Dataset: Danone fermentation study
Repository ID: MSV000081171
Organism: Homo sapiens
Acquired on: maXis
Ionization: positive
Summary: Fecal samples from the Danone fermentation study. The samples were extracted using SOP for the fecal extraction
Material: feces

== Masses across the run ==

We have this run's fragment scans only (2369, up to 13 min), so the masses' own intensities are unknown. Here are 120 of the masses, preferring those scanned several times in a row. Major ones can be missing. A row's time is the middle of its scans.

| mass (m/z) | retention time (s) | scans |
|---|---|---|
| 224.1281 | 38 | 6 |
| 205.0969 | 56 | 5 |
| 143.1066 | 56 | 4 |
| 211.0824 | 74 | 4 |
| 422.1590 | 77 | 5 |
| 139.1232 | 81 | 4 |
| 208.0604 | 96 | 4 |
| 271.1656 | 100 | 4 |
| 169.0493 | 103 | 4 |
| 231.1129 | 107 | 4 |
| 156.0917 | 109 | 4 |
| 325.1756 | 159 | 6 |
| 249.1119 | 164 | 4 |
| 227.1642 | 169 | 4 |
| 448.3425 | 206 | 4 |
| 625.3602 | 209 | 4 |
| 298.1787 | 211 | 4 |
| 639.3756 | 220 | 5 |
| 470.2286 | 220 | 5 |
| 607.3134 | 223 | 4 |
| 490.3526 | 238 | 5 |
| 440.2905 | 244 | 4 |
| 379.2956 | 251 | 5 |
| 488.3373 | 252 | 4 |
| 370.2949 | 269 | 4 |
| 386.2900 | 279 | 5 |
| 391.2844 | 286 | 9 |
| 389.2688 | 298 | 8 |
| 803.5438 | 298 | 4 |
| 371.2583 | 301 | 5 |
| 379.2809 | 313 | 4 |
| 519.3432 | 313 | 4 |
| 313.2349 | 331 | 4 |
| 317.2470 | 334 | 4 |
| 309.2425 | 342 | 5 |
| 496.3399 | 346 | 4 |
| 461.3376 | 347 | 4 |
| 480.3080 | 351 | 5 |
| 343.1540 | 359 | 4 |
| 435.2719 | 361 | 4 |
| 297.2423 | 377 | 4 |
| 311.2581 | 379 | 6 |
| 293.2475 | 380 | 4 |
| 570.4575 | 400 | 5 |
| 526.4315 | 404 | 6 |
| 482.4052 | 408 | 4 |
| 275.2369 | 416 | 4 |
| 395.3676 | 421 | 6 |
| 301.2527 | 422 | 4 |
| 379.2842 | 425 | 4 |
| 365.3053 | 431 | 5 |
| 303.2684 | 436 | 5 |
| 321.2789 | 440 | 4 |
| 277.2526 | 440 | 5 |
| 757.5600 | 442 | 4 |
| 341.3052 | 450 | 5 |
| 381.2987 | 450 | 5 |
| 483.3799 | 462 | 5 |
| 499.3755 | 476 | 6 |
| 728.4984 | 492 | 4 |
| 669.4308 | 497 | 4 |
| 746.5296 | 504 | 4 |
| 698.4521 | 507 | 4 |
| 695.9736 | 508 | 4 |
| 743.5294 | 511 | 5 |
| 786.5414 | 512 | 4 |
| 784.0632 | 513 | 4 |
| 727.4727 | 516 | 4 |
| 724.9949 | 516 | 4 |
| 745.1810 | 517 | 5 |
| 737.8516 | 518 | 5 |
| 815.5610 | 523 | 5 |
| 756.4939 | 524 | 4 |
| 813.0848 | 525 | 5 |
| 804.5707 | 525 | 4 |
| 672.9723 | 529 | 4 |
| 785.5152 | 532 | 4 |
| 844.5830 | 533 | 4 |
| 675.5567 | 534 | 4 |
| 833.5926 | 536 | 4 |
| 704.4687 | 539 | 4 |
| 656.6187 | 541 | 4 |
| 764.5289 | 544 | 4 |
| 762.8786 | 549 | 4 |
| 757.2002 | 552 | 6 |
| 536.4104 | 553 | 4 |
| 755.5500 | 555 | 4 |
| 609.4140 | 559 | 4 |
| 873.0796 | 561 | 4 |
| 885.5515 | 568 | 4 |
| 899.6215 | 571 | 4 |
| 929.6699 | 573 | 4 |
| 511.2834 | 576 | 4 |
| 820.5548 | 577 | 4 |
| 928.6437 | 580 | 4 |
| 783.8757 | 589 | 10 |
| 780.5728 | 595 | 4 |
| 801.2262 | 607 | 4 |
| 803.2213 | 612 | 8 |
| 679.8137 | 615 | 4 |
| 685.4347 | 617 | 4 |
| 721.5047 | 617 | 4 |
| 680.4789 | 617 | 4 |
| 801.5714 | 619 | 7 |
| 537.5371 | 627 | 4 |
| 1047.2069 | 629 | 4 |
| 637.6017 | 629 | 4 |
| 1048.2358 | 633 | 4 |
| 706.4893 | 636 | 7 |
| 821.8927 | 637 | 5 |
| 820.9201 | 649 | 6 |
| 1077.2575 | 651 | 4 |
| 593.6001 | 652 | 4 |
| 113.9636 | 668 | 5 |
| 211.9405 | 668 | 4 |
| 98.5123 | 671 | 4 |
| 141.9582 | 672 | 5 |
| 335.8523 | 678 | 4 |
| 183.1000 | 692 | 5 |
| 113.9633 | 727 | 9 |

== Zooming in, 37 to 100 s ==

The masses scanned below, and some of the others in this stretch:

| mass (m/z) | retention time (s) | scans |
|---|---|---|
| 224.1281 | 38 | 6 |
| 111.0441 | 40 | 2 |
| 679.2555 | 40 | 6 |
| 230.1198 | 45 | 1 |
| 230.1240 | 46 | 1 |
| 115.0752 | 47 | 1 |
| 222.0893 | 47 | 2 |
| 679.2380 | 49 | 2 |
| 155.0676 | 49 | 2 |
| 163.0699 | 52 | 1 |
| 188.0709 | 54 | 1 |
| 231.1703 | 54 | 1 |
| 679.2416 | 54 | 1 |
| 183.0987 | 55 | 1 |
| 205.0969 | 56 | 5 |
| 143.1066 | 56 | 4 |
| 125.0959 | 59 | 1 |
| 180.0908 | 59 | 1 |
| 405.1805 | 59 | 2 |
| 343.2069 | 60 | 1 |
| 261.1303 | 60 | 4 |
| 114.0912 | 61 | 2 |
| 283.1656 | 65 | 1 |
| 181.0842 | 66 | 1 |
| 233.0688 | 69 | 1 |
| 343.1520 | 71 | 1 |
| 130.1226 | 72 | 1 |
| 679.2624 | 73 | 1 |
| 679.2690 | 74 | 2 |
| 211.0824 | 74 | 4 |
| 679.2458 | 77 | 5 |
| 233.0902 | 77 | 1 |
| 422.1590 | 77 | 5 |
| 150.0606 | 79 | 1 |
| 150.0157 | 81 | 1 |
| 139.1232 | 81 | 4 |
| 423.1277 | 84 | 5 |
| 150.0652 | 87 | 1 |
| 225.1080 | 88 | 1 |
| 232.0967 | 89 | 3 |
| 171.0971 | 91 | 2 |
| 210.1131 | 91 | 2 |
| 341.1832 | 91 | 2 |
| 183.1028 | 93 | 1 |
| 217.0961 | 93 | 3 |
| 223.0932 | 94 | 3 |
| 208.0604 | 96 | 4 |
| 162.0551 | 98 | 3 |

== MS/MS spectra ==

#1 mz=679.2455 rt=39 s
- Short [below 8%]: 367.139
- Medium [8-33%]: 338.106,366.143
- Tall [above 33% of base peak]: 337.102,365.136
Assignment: Best ion formula, uncertain: C35H35N8O5S+. A better scan would help confirm this.
Fragment ions: 337.102 C8H17N8O5S+; 367.139 C19H19N4O4+
Ranked candidates for C35H34N8O5S [M+H]+: [C-]#[N+]C(=Cc1cc2c(s1)-c1ccc(N(C)CCOC(=O)NCc3ccc(COc4nc(N)nc5nc[nH]c45)cc3)cc1C2(C)C)C(=O)OC 0.17; COC(=O)C(C#N)=Cc1cc2c(s1)-c1ccc(N(C)CCOC(=O)NCc3ccc(COc4nc(N)nc5nc[nH]c45)cc3)cc1C2(C)C 0.07; none of these 0.76

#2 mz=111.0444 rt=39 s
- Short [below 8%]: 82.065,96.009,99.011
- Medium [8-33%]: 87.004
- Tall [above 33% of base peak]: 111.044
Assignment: Best ion formula, uncertain: C6H7O2+. A better scan would help confirm this.

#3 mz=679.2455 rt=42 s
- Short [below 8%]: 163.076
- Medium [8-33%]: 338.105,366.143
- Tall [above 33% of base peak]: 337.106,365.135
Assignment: Best ion formula, uncertain: C35H35N8O5S+. A better scan would help confirm this.
Fragment ions: 338.105 C16H20NO5S+
Ranked candidates for C35H34N8O5S [M+H]+: [C-]#[N+]C(=Cc1cc2c(s1)-c1ccc(N(C)CCOC(=O)NCc3ccc(COc4nc(N)nc5nc[nH]c45)cc3)cc1C2(C)C)C(=O)OC 0.14; COC(=O)C(C#N)=Cc1cc2c(s1)-c1ccc(N(C)CCOC(=O)NCc3ccc(COc4nc(N)nc5nc[nH]c45)cc3)cc1C2(C)C 0.06; none of these 0.80

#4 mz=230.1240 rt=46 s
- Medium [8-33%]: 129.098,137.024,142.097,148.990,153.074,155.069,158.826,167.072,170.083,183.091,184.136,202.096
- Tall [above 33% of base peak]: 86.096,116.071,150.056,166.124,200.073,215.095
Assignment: Fragments with one fitting formula: 142.097 C6H12N3O+. Formula: undetermined. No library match.

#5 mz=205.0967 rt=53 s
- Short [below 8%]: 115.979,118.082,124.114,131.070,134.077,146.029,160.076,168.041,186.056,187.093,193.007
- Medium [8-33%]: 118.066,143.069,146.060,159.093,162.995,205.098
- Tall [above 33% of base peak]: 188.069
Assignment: Ion C11H13N2O2+, likely [M+H]+ of C11H12N2O2; structure open.
Fragment ions: 146.060 C9H8NO+ (C2H5NO lost); 160.076 C10H10NO+ (CH3NO lost); 188.069 C11H10NO2+ (NH3 lost); 205.098 C11H13N2O2+ (precursor)
Ranked candidates for C11H12N2O2 [M+H]+: Tryptophan, NC(Cc1c[nH]c2ccccc12)C(=O)O 0.23; 2-(1H-indol-3-ylmethylamino)acetic acid, O=C(O)CNCc1c[nH]c2ccccc12 0.05; none of these 0.72

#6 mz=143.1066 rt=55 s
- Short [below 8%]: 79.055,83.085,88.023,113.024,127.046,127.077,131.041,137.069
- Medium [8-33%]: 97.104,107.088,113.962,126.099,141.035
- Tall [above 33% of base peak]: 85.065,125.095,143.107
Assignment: Ion C8H15O2+, likely [M+H]+ of C8H14O2; structure open.

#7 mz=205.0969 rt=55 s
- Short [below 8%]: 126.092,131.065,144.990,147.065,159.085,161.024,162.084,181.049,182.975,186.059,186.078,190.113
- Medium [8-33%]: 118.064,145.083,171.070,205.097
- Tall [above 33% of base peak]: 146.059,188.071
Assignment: Ion C11H13N2O2+, likely [M+H]+ of C11H12N2O2; structure open.
Fragment ions: 146.059 C9H8NO+ (C2H5NO lost); 188.071 C11H10NO2+ (NH3 lost); 205.097 C11H13N2O2+ (precursor)
Ranked candidates for C11H12N2O2 [M+H]+: 2-(1H-indol-3-ylmethylamino)acetic acid, O=C(O)CNCc1c[nH]c2ccccc12 0.14; Tryptophan, NC(Cc1c[nH]c2ccccc12)C(=O)O 0.10; none of these 0.76

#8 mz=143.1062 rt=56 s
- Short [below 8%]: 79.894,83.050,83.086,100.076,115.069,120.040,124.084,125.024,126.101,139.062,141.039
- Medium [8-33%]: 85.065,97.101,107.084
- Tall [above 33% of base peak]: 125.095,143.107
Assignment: Ion C8H15O2+, likely [M+H]+ of C8H14O2; structure open. A better scan would help confirm this.
Fragment ions: 83.086 C6H11+ (C2H4O2 lost); 85.065 C5H9O+ (C3H6O lost); 97.101 C7H13+ (CH2O2 lost); 107.084 C8H11+ (2 H2O lost); 125.095 C8H13O+ (H2O lost); 143.107 C8H15O2+ (precursor)

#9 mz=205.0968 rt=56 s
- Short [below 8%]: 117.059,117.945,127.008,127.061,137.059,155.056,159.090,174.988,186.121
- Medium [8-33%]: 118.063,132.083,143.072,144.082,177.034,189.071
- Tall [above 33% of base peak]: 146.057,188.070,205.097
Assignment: [M+H]+ of C11H12N2O2, probably Tryptophan, NC(Cc1c[nH]c2ccccc12)C(=O)O. A better scan would help confirm this.
Fragment ions: 137.059 C8H9O2+ (C3H4N2 lost); 143.072 C10H9N+•; 188.070 C11H10NO2+ (NH3 lost); 205.097 C11H13N2O2+ (precursor)
Ranked candidates for C11H12N2O2 [M+H]+: Tryptophan, NC(Cc1c[nH]c2ccccc12)C(=O)O 0.87; none of these 0.13

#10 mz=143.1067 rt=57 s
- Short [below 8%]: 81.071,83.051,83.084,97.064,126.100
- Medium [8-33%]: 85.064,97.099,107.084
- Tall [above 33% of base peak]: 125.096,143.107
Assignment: Ion C8H15O2+, likely [M+H]+ of C8H14O2; structure open. A better scan would help confirm this.
Fragment ions: 81.071 C6H9+ (C2H6O2 lost); 85.064 C5H9O+ (C3H6O lost); 97.064 C6H9O+ (C2H6O lost); 125.096 C8H13O+ (H2O lost); 143.107 C8H15O2+ (precursor)

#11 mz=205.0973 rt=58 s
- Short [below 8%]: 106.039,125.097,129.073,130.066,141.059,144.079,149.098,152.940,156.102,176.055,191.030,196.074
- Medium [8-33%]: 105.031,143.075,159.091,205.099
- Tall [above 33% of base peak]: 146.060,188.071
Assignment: Tentatively 2-(1H-indol-3-ylmethylamino)acetic acid, O=C(O)CNCc1c[nH]c2ccccc12 (C11H12N2O2, [M+H]+).
Fragment ions: 130.066 C9H8N+ (C2H5NO2 lost); 146.060 C9H8NO+ (C2H5NO lost); 159.091 C10H11N2+ (CH2O2 lost); 188.071 C11H10NO2+ (NH3 lost); 205.099 C11H13N2O2+ (precursor)
Ranked candidates for C11H12N2O2 [M+H]+: 2-(1H-indol-3-ylmethylamino)acetic acid, O=C(O)CNCc1c[nH]c2ccccc12 0.51; Tryptophan, NC(Cc1c[nH]c2ccccc12)C(=O)O 0.11; none of these 0.38

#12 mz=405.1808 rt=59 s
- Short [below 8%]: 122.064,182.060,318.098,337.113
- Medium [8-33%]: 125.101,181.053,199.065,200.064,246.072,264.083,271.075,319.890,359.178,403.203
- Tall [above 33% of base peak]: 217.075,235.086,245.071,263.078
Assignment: Best ion formula, uncertain: C24H25N2O4+. A better scan would help confirm this.
Fragment ions: 182.060 C12H8NO+; 217.075 C15H9N2+; 235.086 C15H11N2O+; 245.071 C16H9N2O+; 271.075 C19H11O2+

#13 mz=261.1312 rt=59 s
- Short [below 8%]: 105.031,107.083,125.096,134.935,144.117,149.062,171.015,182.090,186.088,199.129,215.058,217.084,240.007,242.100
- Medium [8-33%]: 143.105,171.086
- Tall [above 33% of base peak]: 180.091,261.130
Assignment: Best ion formula, uncertain: C10H22NaO6+. This ion alone may not settle the call.

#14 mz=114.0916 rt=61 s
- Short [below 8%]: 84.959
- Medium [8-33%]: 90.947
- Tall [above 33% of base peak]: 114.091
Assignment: Ion formula C6H12NO+; adduct and structure open. A better scan would help confirm this.

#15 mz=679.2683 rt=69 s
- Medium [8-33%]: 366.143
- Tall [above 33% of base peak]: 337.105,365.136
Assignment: Ranked ion formulas (unconfirmed): C36H43N2O9S+, score 0.20. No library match.

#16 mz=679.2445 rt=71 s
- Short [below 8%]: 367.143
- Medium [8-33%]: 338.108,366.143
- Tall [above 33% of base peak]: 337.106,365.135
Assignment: Best ion formula, uncertain: C35H35N8O5S+. A better scan would help confirm this.
Fragment ions: 337.106 C20H17O5+
Ranked candidates for C35H34N8O5S [M+H]+: [C-]#[N+]C(=Cc1cc2c(s1)-c1ccc(N(C)CCOC(=O)NCc3ccc(COc4nc(N)nc5nc[nH]c45)cc3)cc1C2(C)C)C(=O)OC 0.10; COC(=O)C(C#N)=Cc1cc2c(s1)-c1ccc(N(C)CCOC(=O)NCc3ccc(COc4nc(N)nc5nc[nH]c45)cc3)cc1C2(C)C 0.04; none of these 0.86

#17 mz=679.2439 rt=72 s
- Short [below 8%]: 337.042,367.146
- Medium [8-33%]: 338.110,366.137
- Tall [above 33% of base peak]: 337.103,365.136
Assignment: Best ion formula, uncertain: C35H35N8O5S+. A better scan would help confirm this.
Fragment ions: 337.103 C8H17N8O5S+; 338.110 C8H18N8O5S+•
Ranked candidates for C35H34N8O5S [M+H]+: [C-]#[N+]C(=Cc1cc2c(s1)-c1ccc(N(C)CCOC(=O)NCc3ccc(COc4nc(N)nc5nc[nH]c45)cc3)cc1C2(C)C)C(=O)OC 0.10; COC(=O)C(C#N)=Cc1cc2c(s1)-c1ccc(N(C)CCOC(=O)NCc3ccc(COc4nc(N)nc5nc[nH]c45)cc3)cc1C2(C)C 0.04; none of these 0.86

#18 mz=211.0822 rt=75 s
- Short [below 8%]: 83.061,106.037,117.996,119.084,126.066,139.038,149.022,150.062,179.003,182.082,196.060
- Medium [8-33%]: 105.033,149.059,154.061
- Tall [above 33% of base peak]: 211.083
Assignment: Best ion formula, uncertain: C8H11N4O3+. This spectrum alone may not be enough to confirm it.
Fragment ions: 83.061 C4H7N2+; 126.066 C5H8N3O+ (C3H3NO2 lost); 149.059 C7H7N3O+•; 154.061 C6H8N3O2+ (C2H3NO lost); 211.083 C8H11N4O3+ (precursor)
Ranked candidates for C8H10N4O3 [M+H]+: 1,3,7-trimethyluric acid, Cn1c(=O)c2c(nc(O)n2C)n(C)c1=O 0.30; 1,7,9-trimethyl-3H-purine-2,6,8-trione, Cn1c(=O)[nH]c2c(c1=O)n(C)c(=O)n2C 0.09; 1,3,9-trimethyluric acid, Cn1c(=O)c2[nH]c(=O)n(C)c2n(C)c1=O 0.07; none of these 0.54

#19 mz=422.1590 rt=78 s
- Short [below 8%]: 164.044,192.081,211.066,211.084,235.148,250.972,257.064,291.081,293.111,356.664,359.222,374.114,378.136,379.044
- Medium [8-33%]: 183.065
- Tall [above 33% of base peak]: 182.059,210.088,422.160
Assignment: Best ion formula, uncertain: C24H24NO6+.
Fragment ions: 182.059 C12H8NO+; 192.081 C14H10N+; 210.088 C11H14O4+•; 235.148 C18H19+; 422.160 C24H24NO6+ (precursor)

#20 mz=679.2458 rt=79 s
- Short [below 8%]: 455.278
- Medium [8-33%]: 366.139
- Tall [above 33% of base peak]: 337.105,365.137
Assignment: Best ion formula, uncertain: C35H35N8O5S+. A better scan would help confirm this.
Ranked candidates for C35H34N8O5S [M+H]+: [C-]#[N+]C(=Cc1cc2c(s1)-c1ccc(N(C)CCOC(=O)NCc3ccc(COc4nc(N)nc5nc[nH]c45)cc3)cc1C2(C)C)C(=O)OC 0.19; COC(=O)C(C#N)=Cc1cc2c(s1)-c1ccc(N(C)CCOC(=O)NCc3ccc(COc4nc(N)nc5nc[nH]c45)cc3)cc1C2(C)C 0.07; none of these 0.74

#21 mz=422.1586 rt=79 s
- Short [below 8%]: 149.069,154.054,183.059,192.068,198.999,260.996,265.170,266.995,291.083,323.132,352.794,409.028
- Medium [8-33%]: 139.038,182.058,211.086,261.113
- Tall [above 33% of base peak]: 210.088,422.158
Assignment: Ranked ion formulas (unconfirmed): C16H28N3O8S+, score 0.16. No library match.

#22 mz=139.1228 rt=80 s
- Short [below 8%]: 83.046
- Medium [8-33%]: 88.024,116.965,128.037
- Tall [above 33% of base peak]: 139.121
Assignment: Best ion formula, uncertain: C8H15N2+.

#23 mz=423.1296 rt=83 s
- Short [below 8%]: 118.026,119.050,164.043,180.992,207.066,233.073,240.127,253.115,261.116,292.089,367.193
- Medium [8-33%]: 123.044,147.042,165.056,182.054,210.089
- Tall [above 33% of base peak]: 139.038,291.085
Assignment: Ion formula C20H23O10+; adduct and structure open.

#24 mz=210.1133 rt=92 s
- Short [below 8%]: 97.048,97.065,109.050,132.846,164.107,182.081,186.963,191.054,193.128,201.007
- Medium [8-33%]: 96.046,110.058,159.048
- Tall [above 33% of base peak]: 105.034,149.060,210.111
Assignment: Ion formula C11H16NO3+; adduct and structure open. A better scan would help confirm this.
Fragment ions: 97.065 C6H9O+; 105.034 C7H5O+; 149.060 C9H9O2+ (C2H7NO lost); 164.107 C10H14NO+ (CH2O2 lost); 182.081 C9H12NO3+ (C2H4 lost); 210.111 C11H16NO3+ (precursor)

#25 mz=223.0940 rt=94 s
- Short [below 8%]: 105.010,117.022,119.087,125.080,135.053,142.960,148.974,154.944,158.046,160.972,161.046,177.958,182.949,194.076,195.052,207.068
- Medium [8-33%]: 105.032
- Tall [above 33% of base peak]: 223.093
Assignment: Best ion formula, uncertain: C10H16NaO4+. A better scan would help confirm this.

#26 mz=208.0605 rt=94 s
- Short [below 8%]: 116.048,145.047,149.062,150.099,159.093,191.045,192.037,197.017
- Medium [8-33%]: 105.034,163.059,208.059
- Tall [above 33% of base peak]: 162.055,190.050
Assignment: Ion C10H10NO4+, likely [M+H]+ of C10H9NO4; structure open. A better scan would help confirm this.
Fragment ions: 105.034 C7H5O+; 162.055 C9H8NO2+ (CH2O2 lost); 190.050 C10H8NO3+ (H2O lost); 208.059 C10H10NO4+ (precursor)

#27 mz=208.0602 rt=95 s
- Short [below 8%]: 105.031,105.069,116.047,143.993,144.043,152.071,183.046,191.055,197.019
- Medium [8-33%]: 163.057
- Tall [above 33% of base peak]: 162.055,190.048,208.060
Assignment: Ion C10H10NO4+, likely [M+H]+ of C10H9NO4; structure open. A better scan would help confirm this.
Fragment ions: 105.069 C8H9+; 152.071 C8H10NO2+ (C2O2 lost); 162.055 C9H8NO2+ (CH2O2 lost); 208.060 C10H10NO4+ (precursor)

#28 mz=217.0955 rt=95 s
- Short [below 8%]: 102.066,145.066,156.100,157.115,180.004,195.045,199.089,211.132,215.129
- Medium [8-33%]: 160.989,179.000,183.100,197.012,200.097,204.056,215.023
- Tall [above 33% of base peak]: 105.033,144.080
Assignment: Fragments with one fitting formula: 144.080 C10H10N+. Formula: undetermined. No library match.

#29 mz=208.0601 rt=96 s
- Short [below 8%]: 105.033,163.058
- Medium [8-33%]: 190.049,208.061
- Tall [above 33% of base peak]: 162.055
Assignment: Ion C10H10NO4+, likely [M+H]+ of C10H9NO4; structure open. A better scan would help confirm this.
Fragment ions: 105.033 C7H5O+; 162.055 C9H8NO2+ (CH2O2 lost); 190.049 C10H8NO3+ (H2O lost); 208.061 C10H10NO4+ (precursor)

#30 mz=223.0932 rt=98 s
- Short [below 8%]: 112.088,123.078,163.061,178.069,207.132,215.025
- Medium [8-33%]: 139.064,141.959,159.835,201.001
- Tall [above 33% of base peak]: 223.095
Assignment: Best ion formula, uncertain: C10H16NaO4+. A better scan would help confirm this.

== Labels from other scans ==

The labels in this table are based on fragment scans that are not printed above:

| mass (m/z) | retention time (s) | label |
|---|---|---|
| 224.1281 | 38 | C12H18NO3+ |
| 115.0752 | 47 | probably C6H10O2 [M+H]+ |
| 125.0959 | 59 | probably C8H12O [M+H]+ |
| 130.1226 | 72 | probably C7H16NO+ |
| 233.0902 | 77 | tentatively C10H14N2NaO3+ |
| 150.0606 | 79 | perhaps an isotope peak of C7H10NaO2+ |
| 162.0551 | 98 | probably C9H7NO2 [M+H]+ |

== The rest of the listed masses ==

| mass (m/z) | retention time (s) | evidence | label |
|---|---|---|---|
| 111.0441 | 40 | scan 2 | tentatively C6H7O2+ |
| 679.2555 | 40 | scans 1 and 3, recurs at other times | tentatively C35H35N8O5S+ (perhaps background, or a peak's tail) |
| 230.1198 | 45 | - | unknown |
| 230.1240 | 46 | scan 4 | unknown |
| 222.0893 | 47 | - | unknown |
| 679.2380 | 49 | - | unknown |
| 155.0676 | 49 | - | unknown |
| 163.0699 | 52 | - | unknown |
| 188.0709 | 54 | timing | probably [M+H-NH3]+ of the molecule that gives 205.0969 (likely Tryptophan) |
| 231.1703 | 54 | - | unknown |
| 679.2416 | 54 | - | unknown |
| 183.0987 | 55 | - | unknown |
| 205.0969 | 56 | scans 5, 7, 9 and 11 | likely Tryptophan, C11H12N2O2 [M+H]+ |
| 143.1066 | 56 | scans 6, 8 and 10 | probably C8H14O2 [M+H]+ |
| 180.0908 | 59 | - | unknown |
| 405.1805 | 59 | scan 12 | tentatively C24H25N2O4+ |
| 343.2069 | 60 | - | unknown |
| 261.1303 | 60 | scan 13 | tentatively C10H22NaO6+ |
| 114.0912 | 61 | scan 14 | probably C6H12NO+ |
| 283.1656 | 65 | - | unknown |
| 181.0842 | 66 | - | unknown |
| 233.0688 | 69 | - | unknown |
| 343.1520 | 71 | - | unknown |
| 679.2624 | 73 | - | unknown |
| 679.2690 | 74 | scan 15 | unknown |
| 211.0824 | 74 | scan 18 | tentatively C8H11N4O3+ |
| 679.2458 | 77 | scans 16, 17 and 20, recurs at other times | tentatively C35H35N8O5S+ (perhaps background, or a peak's tail) |
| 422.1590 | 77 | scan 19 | tentatively C24H24NO6+ |
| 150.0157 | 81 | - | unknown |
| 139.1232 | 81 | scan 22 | tentatively C8H15N2+ |
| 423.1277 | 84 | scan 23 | probably C20H23O10+ |
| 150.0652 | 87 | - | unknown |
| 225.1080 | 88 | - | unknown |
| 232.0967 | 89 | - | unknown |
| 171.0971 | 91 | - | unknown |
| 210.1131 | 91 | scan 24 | probably C11H16NO3+ |
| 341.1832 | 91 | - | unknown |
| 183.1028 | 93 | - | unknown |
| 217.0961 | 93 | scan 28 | unknown |
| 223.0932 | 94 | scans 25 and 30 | tentatively C10H16NaO4+ |
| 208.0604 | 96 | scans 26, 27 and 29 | probably C10H9NO4 [M+H]+ |

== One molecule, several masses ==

- At 56 s, 2 masses probably come from one molecule, likely Tryptophan (C11H12N2O2): 205.0969 [M+H]+ and 188.0709 [M+H-NH3]+.